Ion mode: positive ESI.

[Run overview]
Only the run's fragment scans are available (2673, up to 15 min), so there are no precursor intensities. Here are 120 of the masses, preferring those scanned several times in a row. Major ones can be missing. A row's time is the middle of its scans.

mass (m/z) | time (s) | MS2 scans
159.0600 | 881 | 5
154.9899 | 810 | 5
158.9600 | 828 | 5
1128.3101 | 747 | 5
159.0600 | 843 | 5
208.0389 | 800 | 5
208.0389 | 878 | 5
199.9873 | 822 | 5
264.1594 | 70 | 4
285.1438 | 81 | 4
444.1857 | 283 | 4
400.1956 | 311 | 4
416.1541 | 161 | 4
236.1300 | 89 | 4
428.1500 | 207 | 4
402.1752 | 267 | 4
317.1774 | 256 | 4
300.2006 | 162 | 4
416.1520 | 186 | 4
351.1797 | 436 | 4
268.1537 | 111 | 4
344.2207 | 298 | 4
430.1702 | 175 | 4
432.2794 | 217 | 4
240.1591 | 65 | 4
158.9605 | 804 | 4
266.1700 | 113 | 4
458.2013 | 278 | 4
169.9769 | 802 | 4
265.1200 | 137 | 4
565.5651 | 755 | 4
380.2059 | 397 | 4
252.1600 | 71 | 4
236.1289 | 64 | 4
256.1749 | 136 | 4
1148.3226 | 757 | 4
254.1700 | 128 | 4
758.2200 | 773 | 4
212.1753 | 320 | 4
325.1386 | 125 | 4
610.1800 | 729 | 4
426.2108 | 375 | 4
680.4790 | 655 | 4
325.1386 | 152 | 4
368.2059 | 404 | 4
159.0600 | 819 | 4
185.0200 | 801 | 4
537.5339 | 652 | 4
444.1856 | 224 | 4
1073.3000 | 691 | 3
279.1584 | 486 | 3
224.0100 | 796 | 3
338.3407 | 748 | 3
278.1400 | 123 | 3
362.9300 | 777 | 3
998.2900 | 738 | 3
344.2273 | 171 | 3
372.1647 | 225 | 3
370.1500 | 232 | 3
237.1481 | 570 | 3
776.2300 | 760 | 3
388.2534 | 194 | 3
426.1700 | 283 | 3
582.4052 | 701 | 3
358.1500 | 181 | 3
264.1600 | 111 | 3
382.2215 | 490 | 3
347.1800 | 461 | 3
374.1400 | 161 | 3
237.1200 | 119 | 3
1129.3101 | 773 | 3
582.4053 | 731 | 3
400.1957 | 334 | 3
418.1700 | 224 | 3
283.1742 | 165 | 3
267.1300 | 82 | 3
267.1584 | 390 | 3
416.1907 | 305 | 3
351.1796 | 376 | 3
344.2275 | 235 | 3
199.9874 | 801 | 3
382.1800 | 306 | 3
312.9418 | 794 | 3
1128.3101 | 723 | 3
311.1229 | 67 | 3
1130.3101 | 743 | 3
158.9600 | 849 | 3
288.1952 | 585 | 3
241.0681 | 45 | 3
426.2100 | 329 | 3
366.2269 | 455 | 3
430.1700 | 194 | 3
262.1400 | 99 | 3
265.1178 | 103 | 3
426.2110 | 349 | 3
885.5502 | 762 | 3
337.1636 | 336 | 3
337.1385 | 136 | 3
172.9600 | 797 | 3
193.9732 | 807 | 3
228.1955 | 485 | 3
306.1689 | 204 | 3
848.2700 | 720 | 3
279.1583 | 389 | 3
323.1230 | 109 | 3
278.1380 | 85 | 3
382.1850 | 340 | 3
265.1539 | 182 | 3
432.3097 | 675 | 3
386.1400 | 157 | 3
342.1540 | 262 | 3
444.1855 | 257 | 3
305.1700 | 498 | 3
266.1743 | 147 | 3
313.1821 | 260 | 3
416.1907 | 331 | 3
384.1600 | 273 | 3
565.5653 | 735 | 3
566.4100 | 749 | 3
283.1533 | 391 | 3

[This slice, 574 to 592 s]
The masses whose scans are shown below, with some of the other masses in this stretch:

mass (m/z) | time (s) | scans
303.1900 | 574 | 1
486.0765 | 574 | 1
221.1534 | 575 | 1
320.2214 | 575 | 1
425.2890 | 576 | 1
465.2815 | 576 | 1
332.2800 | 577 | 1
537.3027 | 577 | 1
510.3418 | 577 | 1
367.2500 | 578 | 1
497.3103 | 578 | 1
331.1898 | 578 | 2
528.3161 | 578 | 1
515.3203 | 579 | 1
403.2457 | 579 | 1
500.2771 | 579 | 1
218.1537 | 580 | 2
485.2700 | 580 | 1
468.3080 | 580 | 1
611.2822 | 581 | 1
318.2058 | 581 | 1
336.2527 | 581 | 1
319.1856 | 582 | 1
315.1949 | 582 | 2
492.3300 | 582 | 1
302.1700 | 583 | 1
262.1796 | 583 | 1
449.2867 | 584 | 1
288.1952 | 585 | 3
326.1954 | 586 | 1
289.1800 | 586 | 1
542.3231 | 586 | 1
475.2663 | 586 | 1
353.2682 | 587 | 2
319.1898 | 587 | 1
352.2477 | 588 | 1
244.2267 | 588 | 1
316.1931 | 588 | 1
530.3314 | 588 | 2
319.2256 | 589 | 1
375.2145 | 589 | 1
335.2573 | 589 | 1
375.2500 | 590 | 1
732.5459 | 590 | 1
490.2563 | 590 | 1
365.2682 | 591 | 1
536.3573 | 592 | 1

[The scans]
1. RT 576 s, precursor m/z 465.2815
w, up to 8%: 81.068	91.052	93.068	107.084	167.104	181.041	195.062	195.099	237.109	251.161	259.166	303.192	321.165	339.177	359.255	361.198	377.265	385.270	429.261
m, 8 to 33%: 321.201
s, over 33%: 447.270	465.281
Ion C24H42NaO7+, likely [M+Na]+ of C24H42O7; structure open.
Assigned peaks:
- 465.281 C24H42NaO7+ precursor
- 447.270 C24H40NaO6+
- 361.198 C19H30NaO5+
- 359.255 C21H36NaO3+
- 339.177 C16H28NaO6+
- 321.201 C17H30NaO4+
- 303.192 C17H28NaO3+
- 237.109 C11H18NaO4+
- 195.099 C9H16NaO3+
- 167.104 C8H16NaO2+

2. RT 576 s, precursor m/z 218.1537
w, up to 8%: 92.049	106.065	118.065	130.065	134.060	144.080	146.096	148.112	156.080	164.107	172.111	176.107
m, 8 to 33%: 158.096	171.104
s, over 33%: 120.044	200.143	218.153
Ion C14H20NO+, likely [M+H]+ of C14H19NO; structure open.
Assigned peaks:
- 218.153 C14H20NO+ precursor
- 200.143 C14H18N+
- 158.096 C11H12N+
- 148.112 C10H14N+
- 130.065 C9H8N+
- 120.044 C7H6NO+
- 118.065 C8H8N+
- 106.065 C7H8N+

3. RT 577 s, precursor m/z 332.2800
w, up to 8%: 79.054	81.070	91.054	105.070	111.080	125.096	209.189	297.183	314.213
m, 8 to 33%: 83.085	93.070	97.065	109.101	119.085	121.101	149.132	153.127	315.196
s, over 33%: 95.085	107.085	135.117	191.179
Ion C18H38NO4+, likely [M+NH4]+ of C18H34O4; structure open.
Candidates for C18H34O4 [M+NH4]+, with the chance of each:
- CC(C)CC(C)(C#CC(C)(CC(C)C)OCCO)OCCO (29%)
- something else (71%)
Assigned peaks:
- 153.127 C10H17O+
- 149.132 C11H17+
- 135.117 C10H15+
- 125.096 C8H13O+
- 119.085 C9H11+
- 111.080 C7H11O+
- 109.101 C8H13+
- 107.085 C8H11+
- 105.070 C8H9+
- 97.065 C6H9O+
- 95.085 C7H11+
- 93.070 C7H9+
- 91.054 C7H7+
- 83.085 C6H11+
- 81.070 C6H9+
- 79.054 C6H7+

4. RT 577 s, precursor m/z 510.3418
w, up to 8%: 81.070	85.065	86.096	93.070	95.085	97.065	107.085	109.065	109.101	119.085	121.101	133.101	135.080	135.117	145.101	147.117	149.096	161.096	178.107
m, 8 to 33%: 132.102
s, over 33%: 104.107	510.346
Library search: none. Tentative formulas, best first: C28H48NO7+, score 0.86. If C28H48NO7+: assigned ions: 178.107 C7H16NO4+, 161.096 C11H13O+, 135.080 C9H11O+, 132.102 C6H14NO2+, 119.085 C9H11+, 109.101 C8H13+, 109.065 C7H9O+, 107.085 C8H11+, 104.107 C5H14NO+, 95.085 C7H11+, 93.070 C7H9+, 86.096 C5H12N+.

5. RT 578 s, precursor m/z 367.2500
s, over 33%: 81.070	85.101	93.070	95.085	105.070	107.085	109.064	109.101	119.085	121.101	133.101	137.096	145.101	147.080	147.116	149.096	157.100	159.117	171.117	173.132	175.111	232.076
Ion formula probably C22H31N4O+.
Assigned peaks:
- 175.111 C12H15O+
- 173.132 C13H17+
- 171.117 C13H15+
- 159.117 C12H15+
- 157.100 C12H13+
- 149.096 C10H13O+
- 147.116 C11H15+
- 147.080 C10H11O+
- 137.096 C9H13O+
- 119.085 C9H11+
- 109.101 C8H13+
- 109.064 C7H9O+
- 107.085 C8H11+
- 105.070 C8H9+
- 95.085 C7H11+
- 93.070 C7H9+
- 85.101 C6H13+
- 81.070 C6H9+

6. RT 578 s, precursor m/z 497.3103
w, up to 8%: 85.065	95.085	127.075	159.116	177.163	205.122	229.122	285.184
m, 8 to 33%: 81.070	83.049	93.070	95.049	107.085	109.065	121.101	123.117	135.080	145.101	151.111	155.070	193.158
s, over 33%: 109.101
Ion C27H45O8+, likely [M+H]+ of C27H44O8; structure open.
Assigned peaks:
- 229.122 C15H17O2+
- 205.122 C13H17O2+
- 193.158 C13H21O+
- 177.163 C13H21+
- 159.116 C12H15+
- 155.070 C8H11O3+
- 151.111 C10H15O+
- 135.080 C9H11O+
- 127.075 C7H11O2+
- 123.117 C9H15+
- 109.101 C8H13+
- 109.065 C7H9O+
- 107.085 C8H11+
- 95.085 C7H11+
- 95.049 C6H7O+
- 93.070 C7H9+
- 85.065 C5H9O+
- 83.049 C5H7O+
- 81.070 C6H9+

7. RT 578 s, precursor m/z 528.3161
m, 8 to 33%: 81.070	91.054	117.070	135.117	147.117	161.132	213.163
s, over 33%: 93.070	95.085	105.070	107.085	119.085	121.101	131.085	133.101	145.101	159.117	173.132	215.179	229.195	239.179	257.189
Ion formula probably C27H46NO9+.
Assigned peaks:
- 257.189 C18H25O+
- 239.179 C18H23+
- 229.195 C17H25+
- 215.179 C16H23+
- 213.163 C16H21+
- 173.132 C13H17+
- 161.132 C12H17+
- 159.117 C12H15+
- 147.117 C11H15+
- 135.117 C10H15+
- 131.085 C10H11+
- 119.085 C9H11+
- 117.070 C9H9+
- 107.085 C8H11+
- 105.070 C8H9+
- 95.085 C7H11+
- 93.070 C7H9+
- 91.054 C7H7+
- 81.070 C6H9+

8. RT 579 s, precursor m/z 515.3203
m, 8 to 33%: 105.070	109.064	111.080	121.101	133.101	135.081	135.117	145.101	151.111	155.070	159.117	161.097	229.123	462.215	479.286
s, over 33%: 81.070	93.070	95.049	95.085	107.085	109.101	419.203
Ion formula probably C27H47O9+. This ion alone may not settle the call.
Assigned peaks:
- 159.117 C12H15+
- 155.070 C8H11O3+
- 151.111 C10H15O+
- 135.117 C10H15+
- 135.081 C9H11O+
- 111.080 C7H11O+
- 109.101 C8H13+
- 109.064 C7H9O+
- 107.085 C8H11+
- 105.070 C8H9+
- 95.085 C7H11+
- 95.049 C6H7O+
- 93.070 C7H9+
- 81.070 C6H9+

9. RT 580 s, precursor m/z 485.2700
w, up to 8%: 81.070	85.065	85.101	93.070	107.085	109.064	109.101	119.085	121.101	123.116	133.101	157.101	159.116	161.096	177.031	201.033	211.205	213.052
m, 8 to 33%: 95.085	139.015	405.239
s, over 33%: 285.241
Ion formula probably C21H37N6O7+. The call may need more than this one scan.
Assigned peaks:
- 285.241 C17H33O3+
- 213.052 C9H5N6O+
- 109.101 C8H13+
- 95.085 C7H11+
- 81.070 C6H9+

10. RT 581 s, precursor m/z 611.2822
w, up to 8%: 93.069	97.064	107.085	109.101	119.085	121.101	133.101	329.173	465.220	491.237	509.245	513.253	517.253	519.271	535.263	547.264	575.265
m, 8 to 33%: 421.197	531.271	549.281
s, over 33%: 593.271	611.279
Ion C32H44NaO10+, likely [M+Na]+ of C32H44O10; structure open. Likely class: Macrolides and analogues.
Assigned peaks:
- 611.279 C32H44NaO10+ precursor
- 593.271 C32H42NaO9+
- 549.281 C31H42NaO7+
- 531.271 C31H40NaO6+
- 517.253 C30H38NaO6+
- 421.197 C24H30NaO5+
- 109.101 C8H13+

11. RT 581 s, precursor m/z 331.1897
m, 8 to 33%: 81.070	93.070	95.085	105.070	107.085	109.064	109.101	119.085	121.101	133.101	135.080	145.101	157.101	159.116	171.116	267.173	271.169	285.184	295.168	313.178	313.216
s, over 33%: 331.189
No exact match. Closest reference: 3,8,12,16-tetramethyl-7,18-dioxatricyclo[13.3.0.06,8]octadeca-2,11,15-trien-17-one, CC1=CCCC2(C)OC2CCC(C)=CC2OC(=O)C(C)=C2CC1 ([M+H]+ 317.2111), shifted by +13.9793 (+O -H2). Ion C20H27O4+, neutral C20H26O4. Treat the relationship as a lead only.
Assigned peaks:
- 331.189 C20H27O4+ precursor
- 313.178 C20H25O3+
- 295.168 C20H23O2+
- 285.184 C19H25O2+
- 271.169 C18H23O2+
- 267.173 C19H23O+
- 171.116 C13H15+
- 159.116 C12H15+
- 157.101 C12H13+
- 135.080 C9H11O+
- 119.085 C9H11+
- 109.101 C8H13+
- 109.064 C7H9O+
- 107.085 C8H11+
- 105.070 C8H9+
- 95.085 C7H11+
- 93.070 C7H9+
- 81.070 C6H9+

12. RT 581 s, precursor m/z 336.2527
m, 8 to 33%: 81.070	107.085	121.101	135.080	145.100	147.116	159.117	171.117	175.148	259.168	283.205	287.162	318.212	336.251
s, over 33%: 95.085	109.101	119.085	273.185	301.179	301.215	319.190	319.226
Ion C20H34NO3+, likely [M+NH4]+ of C20H30O3; structure open.
Assigned peaks:
- 336.251 C20H34NO3+ precursor
- 319.226 C20H31O3+
- 301.215 C20H29O2+
- 283.205 C20H27O+
- 273.185 C18H25O2+
- 259.168 C17H23O2+
- 175.148 C13H19+
- 171.117 C13H15+
- 159.117 C12H15+
- 147.116 C11H15+
- 135.080 C9H11O+
- 119.085 C9H11+
- 109.101 C8H13+
- 107.085 C8H11+
- 95.085 C7H11+
- 81.070 C6H9+

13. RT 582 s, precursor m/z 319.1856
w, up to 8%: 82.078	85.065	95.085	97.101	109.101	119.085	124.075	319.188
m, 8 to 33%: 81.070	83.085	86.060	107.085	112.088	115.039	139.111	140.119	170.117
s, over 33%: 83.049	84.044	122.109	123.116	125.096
Ion formula C14H27N2O6+; adduct and structure open. Likely class: Fatty Acyls. This ion alone may not settle the call.
Assigned peaks:
- 319.188 C14H27N2O6+ precursor
- 170.117 C9H16NO2+
- 139.111 C9H15O+
- 125.096 C8H13O+
- 124.075 C7H10NO+
- 123.116 C9H15+
- 115.039 C5H7O3+
- 109.101 C8H13+
- 107.085 C8H11+
- 97.101 C7H13+
- 95.085 C7H11+
- 86.060 C4H8NO+
- 85.065 C5H9O+
- 84.044 C4H6NO+
- 83.085 C6H11+
- 83.049 C5H7O+
- 81.070 C6H9+

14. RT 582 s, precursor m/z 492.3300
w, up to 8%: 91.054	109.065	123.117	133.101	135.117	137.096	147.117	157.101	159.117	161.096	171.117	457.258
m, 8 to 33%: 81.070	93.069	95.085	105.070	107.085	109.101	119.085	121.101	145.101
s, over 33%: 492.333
lyso-DGTS or lyso-DGTA betaine lipid; LDGTS 18:5; C28H45NO6; [M+H]+.
Assigned peaks:
- 492.333 C28H46NO6+ precursor
- 171.117 C13H15+
- 161.096 C11H13O+
- 159.117 C12H15+
- 157.101 C12H13+
- 147.117 C11H15+
- 137.096 C9H13O+
- 135.117 C10H15+
- 123.117 C9H15+
- 119.085 C9H11+
- 109.101 C8H13+
- 109.065 C7H9O+
- 107.085 C8H11+
- 105.070 C8H9+
- 95.085 C7H11+
- 93.069 C7H9+
- 91.054 C7H7+
- 81.070 C6H9+

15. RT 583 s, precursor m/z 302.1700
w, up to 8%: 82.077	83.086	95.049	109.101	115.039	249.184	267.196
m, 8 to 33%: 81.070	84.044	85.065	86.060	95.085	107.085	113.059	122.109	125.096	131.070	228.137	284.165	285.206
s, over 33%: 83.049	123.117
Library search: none. Tentative formulas, best first: C13H24N3O5+, score 0.82. The first would be C13H23N3O5 as [M+H]+. If C13H24N3O5+: assigned ions: 131.070 C6H11O3+, 125.096 C8H13O+, 123.117 C9H15+, 115.039 C5H7O3+, 113.059 C6H9O2+, 109.101 C8H13+, 107.085 C8H11+, 95.085 C7H11+, 95.049 C6H7O+, 86.060 C4H8NO+, 85.065 C5H9O+, 84.044 C4H6NO+, 83.086 C6H11+, 83.049 C5H7O+, 81.070 C6H9+.

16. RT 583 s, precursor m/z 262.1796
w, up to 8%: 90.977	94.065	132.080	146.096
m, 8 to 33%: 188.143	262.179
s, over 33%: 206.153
Ion C16H24NO2+, likely [M+H]+ of C16H23NO2; structure open.
Assigned peaks:
- 262.179 C16H24NO2+ precursor
- 206.153 C13H20NO+
- 188.143 C13H18N+

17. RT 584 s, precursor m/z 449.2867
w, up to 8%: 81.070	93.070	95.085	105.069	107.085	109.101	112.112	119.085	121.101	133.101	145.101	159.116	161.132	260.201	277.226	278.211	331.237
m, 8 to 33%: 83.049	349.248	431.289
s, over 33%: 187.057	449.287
Ion formula probably C24H42NaO6+. This ion alone may not settle the call.
Assigned peaks:
- 449.287 C24H42NaO6+ precursor
- 187.057 C6H12NaO5+
- 161.132 C12H17+
- 159.116 C12H15+
- 119.085 C9H11+
- 109.101 C8H13+
- 107.085 C8H11+
- 105.069 C8H9+
- 95.085 C7H11+
- 93.070 C7H9+
- 83.049 C5H7O+
- 81.070 C6H9+

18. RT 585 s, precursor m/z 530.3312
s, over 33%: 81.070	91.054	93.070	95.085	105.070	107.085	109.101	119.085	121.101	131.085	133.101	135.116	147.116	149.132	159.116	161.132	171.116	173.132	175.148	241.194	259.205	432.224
Ion formula C27H48NO9+; adduct and structure open.
Assigned peaks:
- 432.224 C20H34NO9+
- 259.205 C18H27O+
- 241.194 C18H25+
- 175.148 C13H19+
- 173.132 C13H17+
- 171.116 C13H15+
- 161.132 C12H17+
- 159.116 C12H15+
- 149.132 C11H17+
- 147.116 C11H15+
- 135.116 C10H15+
- 131.085 C10H11+
- 119.085 C9H11+
- 109.101 C8H13+
- 107.085 C8H11+
- 105.070 C8H9+
- 95.085 C7H11+
- 93.070 C7H9+
- 91.054 C7H7+
- 81.070 C6H9+

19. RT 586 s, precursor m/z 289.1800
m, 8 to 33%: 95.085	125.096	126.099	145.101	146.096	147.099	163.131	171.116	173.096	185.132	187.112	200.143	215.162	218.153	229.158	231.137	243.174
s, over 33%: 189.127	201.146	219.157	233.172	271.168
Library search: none. Formula: undetermined. Neutral losses: H2O to 271.168, CH2O2 to 243.174, C2H4O2 to 229.158. By mass alone: 171.116 C13H15+, 125.096 C8H13O+, 95.085 C7H11+.

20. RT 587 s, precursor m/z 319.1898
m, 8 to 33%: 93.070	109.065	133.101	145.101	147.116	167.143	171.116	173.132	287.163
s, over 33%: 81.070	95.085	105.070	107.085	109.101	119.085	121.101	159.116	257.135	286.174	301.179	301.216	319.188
Ion formula C19H27O4+; adduct and structure open.
Assigned peaks:
- 319.188 C19H27O4+ precursor
- 301.179 C19H25O3+
- 287.163 C18H23O3+
- 173.132 C13H17+
- 171.116 C13H15+
- 167.143 C11H19O+
- 159.116 C12H15+
- 147.116 C11H15+
- 119.085 C9H11+
- 109.101 C8H13+
- 109.065 C7H9O+
- 107.085 C8H11+
- 105.070 C8H9+
- 95.085 C7H11+
- 93.070 C7H9+
- 81.070 C6H9+

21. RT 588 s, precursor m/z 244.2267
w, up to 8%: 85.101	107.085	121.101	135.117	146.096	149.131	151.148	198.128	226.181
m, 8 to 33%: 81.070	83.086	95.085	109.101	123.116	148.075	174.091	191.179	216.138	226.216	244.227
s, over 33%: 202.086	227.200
Ion formula C14H30NO2+; adduct and structure open.

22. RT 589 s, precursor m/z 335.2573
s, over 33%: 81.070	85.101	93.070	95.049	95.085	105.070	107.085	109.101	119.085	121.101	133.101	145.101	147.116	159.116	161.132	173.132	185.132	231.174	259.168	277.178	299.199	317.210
Ion formula C21H35O3+; adduct and structure open.
Assigned peaks:
- 277.178 C17H25O3+
- 231.174 C16H23O+
- 173.132 C13H17+
- 161.132 C12H17+
- 159.116 C12H15+
- 147.116 C11H15+
- 119.085 C9H11+
- 109.101 C8H13+
- 107.085 C8H11+
- 105.070 C8H9+
- 95.085 C7H11+
- 95.049 C6H7O+
- 93.070 C7H9+
- 85.101 C6H13+
- 81.070 C6H9+

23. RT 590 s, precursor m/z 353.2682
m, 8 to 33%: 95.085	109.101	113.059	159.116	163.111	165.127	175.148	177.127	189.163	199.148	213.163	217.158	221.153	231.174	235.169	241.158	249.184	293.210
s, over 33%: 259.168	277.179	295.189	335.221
Ion formula C21H37O4+; adduct and structure open. This scan alone may not settle the call. Some main peaks are unassigned, so the spectrum may be mixed.

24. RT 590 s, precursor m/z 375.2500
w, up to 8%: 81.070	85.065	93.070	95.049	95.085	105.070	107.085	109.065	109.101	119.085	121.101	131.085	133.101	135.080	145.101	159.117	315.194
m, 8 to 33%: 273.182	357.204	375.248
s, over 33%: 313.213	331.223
Ion C21H36NaO4+, likely [M+Na]+ of C21H36O4; structure open. This ion alone may not settle the call.
Assigned peaks:
- 375.248 C21H36NaO4+ precursor
- 331.223 C19H32NaO3+
- 313.213 C19H30NaO2+
- 273.182 C16H26NaO2+
- 119.085 C9H11+
- 107.085 C8H11+
- 95.085 C7H11+

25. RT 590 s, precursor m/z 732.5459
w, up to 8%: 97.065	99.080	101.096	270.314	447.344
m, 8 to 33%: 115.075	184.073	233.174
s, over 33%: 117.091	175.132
Likely PPG (12), CC(O)COC(C)COC(C)COC(C)COC(C)COC(C)COC(C)COC(C)COC(C)COC(C)COC(C)COC(C)CO (C36H74O13, [M+NH4]+). Likely class: Organooxygen compounds.
Candidates for C36H74O13 [M+NH4]+, with the chance of each:
- PPG (12), CC(O)COC(C)COC(C)COC(C)COC(C)COC(C)COC(C)COC(C)COC(C)COC(C)COC(C)COC(C)CO (89%)
- something else (11%)
Assigned peaks:
- 270.314 C18H40N+
- 233.174 C12H25O4+
- 175.132 C9H19O3+
- 117.091 C6H13O2+
- 115.075 C6H11O2+
- 101.096 C6H13O+
- 99.080 C6H11O+

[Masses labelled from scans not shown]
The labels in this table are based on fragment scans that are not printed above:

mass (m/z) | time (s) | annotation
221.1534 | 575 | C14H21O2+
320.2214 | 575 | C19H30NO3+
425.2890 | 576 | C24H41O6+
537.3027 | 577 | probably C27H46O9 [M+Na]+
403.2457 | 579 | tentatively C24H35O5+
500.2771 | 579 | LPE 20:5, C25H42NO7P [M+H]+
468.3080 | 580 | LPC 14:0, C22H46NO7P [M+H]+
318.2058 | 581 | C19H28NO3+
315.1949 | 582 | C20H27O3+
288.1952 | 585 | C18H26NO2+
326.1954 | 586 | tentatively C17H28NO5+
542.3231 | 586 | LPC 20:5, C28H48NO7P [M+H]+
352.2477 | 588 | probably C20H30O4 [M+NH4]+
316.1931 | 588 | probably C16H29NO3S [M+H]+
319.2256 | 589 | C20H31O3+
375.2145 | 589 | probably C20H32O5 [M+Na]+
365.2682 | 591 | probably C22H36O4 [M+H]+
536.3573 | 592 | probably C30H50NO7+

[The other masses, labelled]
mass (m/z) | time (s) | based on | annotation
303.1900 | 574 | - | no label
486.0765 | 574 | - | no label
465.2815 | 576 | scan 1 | probably C24H42O7 [M+Na]+
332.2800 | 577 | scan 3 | probably C18H34O4 [M+NH4]+
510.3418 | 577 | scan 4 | no label
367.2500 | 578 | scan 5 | tentatively C22H31N4O+
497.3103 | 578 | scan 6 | probably C27H44O8 [M+H]+
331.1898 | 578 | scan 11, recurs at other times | probably C20H26O4 [M+H]+ (perhaps background, or a peak's tail)
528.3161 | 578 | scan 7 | tentatively C27H46NO9+
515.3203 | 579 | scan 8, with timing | probably [M+H]+ of the molecule that gives 537.3027 (C27H46O9)
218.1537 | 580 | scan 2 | probably C14H19NO [M+H]+, in a PEG-type series, so probably a contaminant
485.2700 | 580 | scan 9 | tentatively C21H37N6O7+
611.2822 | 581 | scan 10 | probably C32H44O10 [M+Na]+
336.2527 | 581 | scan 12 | probably C20H30O3 [M+NH4]+
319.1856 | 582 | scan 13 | probably C14H27N2O6+
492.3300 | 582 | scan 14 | LDGTS 18:5, C28H45NO6 [M+H]+
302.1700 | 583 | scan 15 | no label
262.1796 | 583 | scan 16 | probably C16H23NO2 [M+H]+, in a PEG-type series, so probably a contaminant
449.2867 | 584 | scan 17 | tentatively C24H42NaO6+
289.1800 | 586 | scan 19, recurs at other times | no label (perhaps background, or a peak's tail)
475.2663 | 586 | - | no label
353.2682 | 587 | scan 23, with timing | probably [M+H]+ of the molecule that gives 375.2500 (C21H36O4)
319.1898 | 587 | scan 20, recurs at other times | C19H27O4+ (perhaps background, or a peak's tail)
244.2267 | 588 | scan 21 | probably C14H30NO2+
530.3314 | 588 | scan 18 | C27H48NO9+
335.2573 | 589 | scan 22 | C21H35O3+
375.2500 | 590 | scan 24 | probably C21H36O4 [M+Na]+
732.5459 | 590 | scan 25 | likely PPG (12), C36H74O13 [M+NH4]+, usually a lab contaminant
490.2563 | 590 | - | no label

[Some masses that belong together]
- At 577 s, 2 masses probably come from one molecule, C27H46O9: 537.3027 [M+Na]+ and 515.3203 [M+H]+.
- At 590 s, 2 masses probably come from one molecule, C21H36O4: 375.2500 [M+Na]+ and 353.2682 [M+H]+.